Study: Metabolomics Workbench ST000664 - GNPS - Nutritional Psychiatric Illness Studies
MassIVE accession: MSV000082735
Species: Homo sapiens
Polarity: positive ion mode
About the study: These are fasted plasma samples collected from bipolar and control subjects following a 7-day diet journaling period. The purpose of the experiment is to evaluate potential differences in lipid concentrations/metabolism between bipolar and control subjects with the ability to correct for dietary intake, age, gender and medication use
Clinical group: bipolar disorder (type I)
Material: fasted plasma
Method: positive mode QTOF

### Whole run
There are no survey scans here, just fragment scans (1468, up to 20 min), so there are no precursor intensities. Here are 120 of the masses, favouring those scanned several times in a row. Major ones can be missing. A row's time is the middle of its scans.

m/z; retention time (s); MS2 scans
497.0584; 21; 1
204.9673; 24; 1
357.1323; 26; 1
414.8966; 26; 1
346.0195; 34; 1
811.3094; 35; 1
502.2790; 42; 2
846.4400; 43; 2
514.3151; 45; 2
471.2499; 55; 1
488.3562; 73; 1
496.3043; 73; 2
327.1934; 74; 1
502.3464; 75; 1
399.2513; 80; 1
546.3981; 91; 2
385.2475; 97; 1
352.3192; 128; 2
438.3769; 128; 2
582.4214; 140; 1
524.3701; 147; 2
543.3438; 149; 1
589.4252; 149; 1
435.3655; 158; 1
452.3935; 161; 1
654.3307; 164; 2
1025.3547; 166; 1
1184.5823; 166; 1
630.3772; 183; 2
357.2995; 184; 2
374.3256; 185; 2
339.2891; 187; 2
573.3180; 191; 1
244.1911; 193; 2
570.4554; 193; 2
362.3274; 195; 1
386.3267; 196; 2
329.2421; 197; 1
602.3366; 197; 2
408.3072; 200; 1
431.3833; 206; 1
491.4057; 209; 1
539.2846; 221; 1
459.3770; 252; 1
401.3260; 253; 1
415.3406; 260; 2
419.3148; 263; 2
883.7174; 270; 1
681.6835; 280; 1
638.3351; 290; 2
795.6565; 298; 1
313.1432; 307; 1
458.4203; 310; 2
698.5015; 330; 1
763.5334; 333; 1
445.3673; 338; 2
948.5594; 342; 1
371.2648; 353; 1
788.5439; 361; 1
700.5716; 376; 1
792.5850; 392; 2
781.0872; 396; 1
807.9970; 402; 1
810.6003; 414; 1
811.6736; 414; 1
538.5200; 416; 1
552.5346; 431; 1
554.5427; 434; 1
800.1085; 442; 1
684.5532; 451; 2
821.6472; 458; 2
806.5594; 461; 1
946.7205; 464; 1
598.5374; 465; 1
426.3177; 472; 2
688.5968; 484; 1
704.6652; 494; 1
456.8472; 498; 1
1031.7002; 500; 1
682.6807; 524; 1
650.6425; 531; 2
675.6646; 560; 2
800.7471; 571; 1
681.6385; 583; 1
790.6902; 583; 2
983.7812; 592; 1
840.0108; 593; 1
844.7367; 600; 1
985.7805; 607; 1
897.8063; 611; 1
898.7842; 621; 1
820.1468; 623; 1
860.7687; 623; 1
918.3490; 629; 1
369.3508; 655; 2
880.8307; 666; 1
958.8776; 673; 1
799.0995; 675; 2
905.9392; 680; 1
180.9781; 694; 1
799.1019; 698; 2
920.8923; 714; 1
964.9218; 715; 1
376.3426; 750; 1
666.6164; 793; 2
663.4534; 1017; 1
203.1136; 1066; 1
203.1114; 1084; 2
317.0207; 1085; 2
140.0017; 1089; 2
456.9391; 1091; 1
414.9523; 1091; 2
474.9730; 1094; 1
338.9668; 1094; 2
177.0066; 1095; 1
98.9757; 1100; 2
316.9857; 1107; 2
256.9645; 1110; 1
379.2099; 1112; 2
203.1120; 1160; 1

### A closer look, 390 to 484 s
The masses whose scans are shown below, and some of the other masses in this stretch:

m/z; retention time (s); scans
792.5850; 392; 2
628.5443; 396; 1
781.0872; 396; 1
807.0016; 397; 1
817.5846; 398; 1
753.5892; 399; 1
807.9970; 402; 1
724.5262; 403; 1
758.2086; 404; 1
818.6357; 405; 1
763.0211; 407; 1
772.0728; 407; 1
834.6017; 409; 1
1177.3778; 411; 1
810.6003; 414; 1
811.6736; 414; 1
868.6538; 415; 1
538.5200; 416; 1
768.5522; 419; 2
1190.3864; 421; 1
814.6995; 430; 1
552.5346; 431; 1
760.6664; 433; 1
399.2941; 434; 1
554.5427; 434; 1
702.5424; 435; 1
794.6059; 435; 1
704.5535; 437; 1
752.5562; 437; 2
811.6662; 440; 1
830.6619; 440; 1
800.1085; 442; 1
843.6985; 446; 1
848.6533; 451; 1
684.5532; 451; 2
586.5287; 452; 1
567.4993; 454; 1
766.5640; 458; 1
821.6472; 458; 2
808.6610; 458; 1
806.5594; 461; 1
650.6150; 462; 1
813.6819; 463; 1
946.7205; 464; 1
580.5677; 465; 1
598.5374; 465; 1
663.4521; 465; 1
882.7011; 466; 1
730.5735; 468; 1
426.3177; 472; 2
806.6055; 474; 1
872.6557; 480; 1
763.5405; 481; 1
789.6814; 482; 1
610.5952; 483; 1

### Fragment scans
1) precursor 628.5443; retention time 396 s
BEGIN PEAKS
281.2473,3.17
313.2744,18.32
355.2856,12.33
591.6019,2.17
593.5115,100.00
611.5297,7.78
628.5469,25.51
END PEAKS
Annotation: Ion formula probably C37H74NO6+.

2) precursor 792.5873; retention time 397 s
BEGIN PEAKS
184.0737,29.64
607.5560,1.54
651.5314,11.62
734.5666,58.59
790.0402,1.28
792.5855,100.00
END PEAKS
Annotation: Level 3: PC O-38:6 | C46H82NO7P | [M+H]+.
Annotated peaks: 184.0737 C5H15NO4P+ | 734.5666 C44H79O6P+• | 792.5855 precursor

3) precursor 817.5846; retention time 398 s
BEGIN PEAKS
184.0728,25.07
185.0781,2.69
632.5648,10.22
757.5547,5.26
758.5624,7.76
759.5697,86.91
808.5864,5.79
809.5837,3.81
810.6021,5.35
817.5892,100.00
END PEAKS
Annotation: A weak lead: PC O-40:8, C48H82NO7P, [M+H]+. What was isolated is the M+1 isotope of that ion. (p = 0.61)

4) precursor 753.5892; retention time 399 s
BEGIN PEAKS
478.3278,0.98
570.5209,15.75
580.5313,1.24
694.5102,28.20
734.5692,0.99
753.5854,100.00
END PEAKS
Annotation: Ion formula probably C41H83N2NaO6P+.

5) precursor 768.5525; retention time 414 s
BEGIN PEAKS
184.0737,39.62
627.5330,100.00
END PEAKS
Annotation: Composition C43H79NO8P+; not identified further. (p = 0.96). Class: Glycerophospholipids.
Annotated peaks: 184.0737 C5H15NO4P+ | 627.5330 C41H71O4+

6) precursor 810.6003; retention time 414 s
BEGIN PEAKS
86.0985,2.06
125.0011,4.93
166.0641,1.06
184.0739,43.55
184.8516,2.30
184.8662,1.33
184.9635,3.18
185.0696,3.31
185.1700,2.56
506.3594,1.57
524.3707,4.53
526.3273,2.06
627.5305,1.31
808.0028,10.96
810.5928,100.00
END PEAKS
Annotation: Fragments are those of a phosphatidylcholine. Mass fits PC 38:4, C46H84NO8P, as [M+H]+.
Annotated peaks: 125.0011 C2H6O4P+ | 184.0739 C5H15NO4P+ | 524.3707 C26H55NO7P+ | 526.3273 C28H49NO6P+

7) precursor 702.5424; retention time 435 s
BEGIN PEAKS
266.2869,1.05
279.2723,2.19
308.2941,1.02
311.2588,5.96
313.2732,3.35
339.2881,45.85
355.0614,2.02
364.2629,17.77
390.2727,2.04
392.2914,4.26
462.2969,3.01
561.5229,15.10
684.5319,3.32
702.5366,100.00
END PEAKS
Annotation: C39H76NO7P, [M+H]+: PE O-34:2 or an isomer (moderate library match). (ether phosphatidylethanolamine).
Annotated peaks: 266.2869 C18H36N+ | 311.2588 C19H35O3+ | 313.2732 C19H37O3+ | 339.2881 C21H39O3+ | 392.2914 C20H43NO4P+

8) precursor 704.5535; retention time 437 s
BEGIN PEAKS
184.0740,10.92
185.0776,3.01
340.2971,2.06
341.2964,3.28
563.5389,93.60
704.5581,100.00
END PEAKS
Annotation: Composition C39H79NO7P+; not identified further. (p = 0.99). Class: Glycerophospholipids.
Annotated peaks: 184.0740 C5H15NO4P+ | 563.5389 C37H71O3+ | 704.5581 precursor

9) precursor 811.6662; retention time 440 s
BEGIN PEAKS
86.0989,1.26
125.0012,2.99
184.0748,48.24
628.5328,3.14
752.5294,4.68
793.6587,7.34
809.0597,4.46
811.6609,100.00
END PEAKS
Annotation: [M+H]+ of SM 42:3;O2, C47H91N2O6P (rule-based lipid annotation).
Annotated peaks: 125.0012 C2H6O4P+ | 184.0748 C5H15NO4P+ | 793.6587 C47H90N2O5P+ (loss of H2O)

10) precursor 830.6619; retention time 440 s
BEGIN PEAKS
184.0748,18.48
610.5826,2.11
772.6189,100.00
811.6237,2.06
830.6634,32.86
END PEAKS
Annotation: A weak lead: PC 39:1, C47H92NO8P, [M+H]+. (p = 0.68).
Annotated peaks: 184.0748 C5H15NO4P+ | 772.6189 C44H87NO7P+ (loss of C3H6O) | 830.6634 precursor

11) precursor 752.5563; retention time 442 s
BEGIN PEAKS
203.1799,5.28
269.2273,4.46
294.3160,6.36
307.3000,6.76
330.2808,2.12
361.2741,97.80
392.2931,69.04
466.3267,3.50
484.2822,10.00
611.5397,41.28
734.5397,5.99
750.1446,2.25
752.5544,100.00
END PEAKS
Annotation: Lipid PE O-38:5 (C43H78NO7P, [M+H]+), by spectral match. (ether phosphatidylethanolamine).
Annotated peaks: 203.1799 C15H23+ | 269.2273 C20H29+ | 294.3160 C20H40N+ | 307.3000 C21H39O+ | 330.2808 C22H36NO+ | 361.2741 C23H37O3+ | 392.2931 C20H43NO4P+ | 484.2822 C25H43NO6P+ | 752.5544 precursor

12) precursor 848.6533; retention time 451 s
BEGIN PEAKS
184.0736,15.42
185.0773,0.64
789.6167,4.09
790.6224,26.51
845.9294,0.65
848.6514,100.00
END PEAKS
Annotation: Level 3: PC O-42:6 | C50H90NO7P | [M+H]+.
Annotated peaks: 184.0736 C5H15NO4P+ | 789.6167 C48H86O6P+ (loss of C2H5NO) | 790.6224 C48H87O6P+• | 848.6514 precursor

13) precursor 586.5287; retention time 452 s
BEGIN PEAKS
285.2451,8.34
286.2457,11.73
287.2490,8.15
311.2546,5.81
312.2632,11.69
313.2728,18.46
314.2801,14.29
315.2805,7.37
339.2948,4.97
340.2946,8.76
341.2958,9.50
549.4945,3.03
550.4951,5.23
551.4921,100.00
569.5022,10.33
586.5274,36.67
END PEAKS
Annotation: Ion formula probably C35H70NO5+. What was isolated is the M+2 isotope of that ion. (p = 0.82)

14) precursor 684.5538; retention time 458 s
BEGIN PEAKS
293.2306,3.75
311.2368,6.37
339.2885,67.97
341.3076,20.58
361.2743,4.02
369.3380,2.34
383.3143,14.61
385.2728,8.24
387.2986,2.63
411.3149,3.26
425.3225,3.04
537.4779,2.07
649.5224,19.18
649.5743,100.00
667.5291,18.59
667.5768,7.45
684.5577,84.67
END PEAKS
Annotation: [M+NH4]+ of DG 18:1_22:6, C43H70O5 (rule-based lipid annotation). Double-bond positions are not determined.
Annotated peaks: 311.2368 C22H31O+ | 339.2885 C21H39O3+ | 341.3076 C21H41O3+ | 361.2743 C23H37O3+ | 383.3143 C23H43O4+ | 385.2728 C25H37O3+ | 649.5224 C43H69O4+ (loss of H2O + NH3) | 667.5291 C43H71O5+ (loss of NH3) | 684.5577 precursor

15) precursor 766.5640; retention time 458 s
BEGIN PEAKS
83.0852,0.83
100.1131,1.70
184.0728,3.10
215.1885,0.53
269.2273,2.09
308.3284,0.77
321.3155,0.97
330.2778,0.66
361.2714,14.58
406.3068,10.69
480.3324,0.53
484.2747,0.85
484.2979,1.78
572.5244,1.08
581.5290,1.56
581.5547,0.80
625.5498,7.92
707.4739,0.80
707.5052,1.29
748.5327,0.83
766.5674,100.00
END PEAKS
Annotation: Mass differences fit C2H8NO4P to 625.5498. Small ions: 100.1131 C6H14N+, 83.0852 C6H11+.

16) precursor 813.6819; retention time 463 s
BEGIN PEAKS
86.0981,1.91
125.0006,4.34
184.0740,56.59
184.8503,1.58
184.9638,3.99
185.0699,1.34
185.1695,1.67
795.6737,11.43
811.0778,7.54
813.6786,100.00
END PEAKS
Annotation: Fragments are those of a sphingomyelin. Mass fits SM 42:2;O2, C47H93N2O6P, as [M+H]+.
Annotated peaks: 125.0006 C2H6O4P+ | 184.0740 C5H15NO4P+ | 795.6737 C47H92N2O5P+ (loss of H2O) | 813.6786 precursor

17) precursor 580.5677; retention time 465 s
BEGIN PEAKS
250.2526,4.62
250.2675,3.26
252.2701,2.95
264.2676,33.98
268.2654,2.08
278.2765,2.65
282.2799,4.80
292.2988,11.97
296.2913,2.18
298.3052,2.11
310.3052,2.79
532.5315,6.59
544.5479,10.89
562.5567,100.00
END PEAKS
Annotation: Fragments are those of a ceramide. Mass fits Cer 37:1;O2, C37H73NO3, as [M+H]+.
Annotated peaks: 250.2526 C17H32N+ | 264.2676 C18H34N+ | 282.2799 C18H36NO+ | 292.2988 C20H38N+ | 544.5479 C37H70NO+ (loss of 2 H2O) | 562.5567 C37H72NO2+ (loss of H2O)

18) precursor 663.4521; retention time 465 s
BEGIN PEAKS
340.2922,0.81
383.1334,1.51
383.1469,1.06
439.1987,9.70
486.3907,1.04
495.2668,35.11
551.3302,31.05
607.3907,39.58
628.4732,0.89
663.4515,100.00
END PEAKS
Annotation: Level 2: Tris(2,4-di-tert-butylphenyl)phosphate | C42H63O4P | [M+H]+ | CC(C)(C)c1ccc(OP(=O)(Oc2ccc(C(C)(C)C)cc2C(C)(C)C)Oc2ccc(C(C)(C)C)cc2C(C)(C)C)c(C(C)(C)C)c1.
Annotated peaks: 495.2668 C30H40O4P+ | 551.3302 C34H48O4P+ | 607.3907 C38H56O4P+ (loss of C4H8) | 663.4515 precursor

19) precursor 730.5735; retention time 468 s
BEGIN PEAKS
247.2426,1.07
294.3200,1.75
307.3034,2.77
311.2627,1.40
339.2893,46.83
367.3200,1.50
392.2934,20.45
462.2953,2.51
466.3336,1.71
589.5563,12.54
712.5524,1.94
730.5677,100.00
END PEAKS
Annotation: C41H80NO7P, [M+H]+: PE O-36:2 or an isomer (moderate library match). Only the total of carbons and double bonds is known.
Annotated peaks: 247.2426 C18H31+ | 339.2893 C21H39O3+ | 367.3200 C23H43O3+ | 589.5563 C39H73O3+

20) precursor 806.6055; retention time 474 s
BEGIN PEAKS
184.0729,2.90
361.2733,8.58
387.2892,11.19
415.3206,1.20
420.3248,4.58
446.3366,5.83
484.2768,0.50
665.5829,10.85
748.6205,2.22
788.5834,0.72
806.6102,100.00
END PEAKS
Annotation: Composition C47H85NO7P+; not identified further. (p = 0.98). Class: Glycerophospholipids.
Annotated peaks: 184.0729 C5H15NO4P+ | 361.2733 C23H37O3+ | 387.2892 C25H39O3+ | 415.3206 C27H43O3+ | 806.6102 precursor

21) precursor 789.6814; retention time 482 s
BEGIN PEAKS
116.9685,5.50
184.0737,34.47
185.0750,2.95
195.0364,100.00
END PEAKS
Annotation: Ion formula probably C45H94N2O6P+.

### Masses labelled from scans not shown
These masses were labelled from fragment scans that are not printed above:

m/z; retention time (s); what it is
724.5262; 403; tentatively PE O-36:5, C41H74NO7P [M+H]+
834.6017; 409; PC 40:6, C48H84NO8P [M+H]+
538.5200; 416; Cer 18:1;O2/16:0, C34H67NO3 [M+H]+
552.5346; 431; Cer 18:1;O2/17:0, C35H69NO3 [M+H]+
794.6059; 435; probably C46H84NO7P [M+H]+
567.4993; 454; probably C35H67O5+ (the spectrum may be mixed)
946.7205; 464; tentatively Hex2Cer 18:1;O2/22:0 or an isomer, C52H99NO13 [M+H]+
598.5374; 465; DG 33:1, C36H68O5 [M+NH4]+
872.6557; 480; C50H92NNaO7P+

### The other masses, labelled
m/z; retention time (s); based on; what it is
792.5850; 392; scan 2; PC O-38:6, C46H82NO7P [M+H]+
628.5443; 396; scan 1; tentatively C37H74NO6+
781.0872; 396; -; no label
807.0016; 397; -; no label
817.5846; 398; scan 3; perhaps an isotope peak of C48H83NO7P+
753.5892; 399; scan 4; tentatively C41H83N2NaO6P+
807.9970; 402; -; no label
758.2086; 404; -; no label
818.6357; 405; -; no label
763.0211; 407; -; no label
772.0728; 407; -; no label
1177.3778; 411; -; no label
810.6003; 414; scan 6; PC 38:4, C46H84NO8P [M+H]+
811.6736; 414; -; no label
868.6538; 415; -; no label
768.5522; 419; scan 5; C43H79NO8P+
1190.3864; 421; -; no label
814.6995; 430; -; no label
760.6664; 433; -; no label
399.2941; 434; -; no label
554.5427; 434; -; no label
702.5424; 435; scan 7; tentatively PE O-34:2 or an isomer, C39H76NO7P [M+H]+
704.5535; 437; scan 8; C39H79NO7P+
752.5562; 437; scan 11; putatively PE O-38:5, C43H78NO7P [M+H]+
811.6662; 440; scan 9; SM 42:3;O2, C47H91N2O6P [M+H]+
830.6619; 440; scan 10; tentatively PC 39:1, C47H92NO8P [M+H]+
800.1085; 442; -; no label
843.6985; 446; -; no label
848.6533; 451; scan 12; PC O-42:6, C50H90NO7P [M+H]+
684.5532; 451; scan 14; DG 18:1_22:6, C43H70O5 [M+NH4]+
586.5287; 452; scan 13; perhaps an isotope peak of C35H70NO5+
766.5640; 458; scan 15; no label
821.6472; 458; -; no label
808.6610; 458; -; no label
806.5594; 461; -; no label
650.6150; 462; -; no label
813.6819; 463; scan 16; SM 42:2;O2, C47H93N2O6P [M+H]+
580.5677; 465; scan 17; Cer 37:1;O2, C37H73NO3 [M+H]+
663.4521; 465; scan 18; putatively Tris(2,4-di-tert-butylphenyl)phosphate, C42H63O4P [M+H]+, usually a lab contaminant
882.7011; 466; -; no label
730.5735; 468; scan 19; tentatively PE O-36:2 or an isomer, C41H80NO7P [M+H]+
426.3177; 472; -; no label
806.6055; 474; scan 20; C47H85NO7P+
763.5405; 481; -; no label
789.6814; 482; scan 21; tentatively C45H94N2O6P+
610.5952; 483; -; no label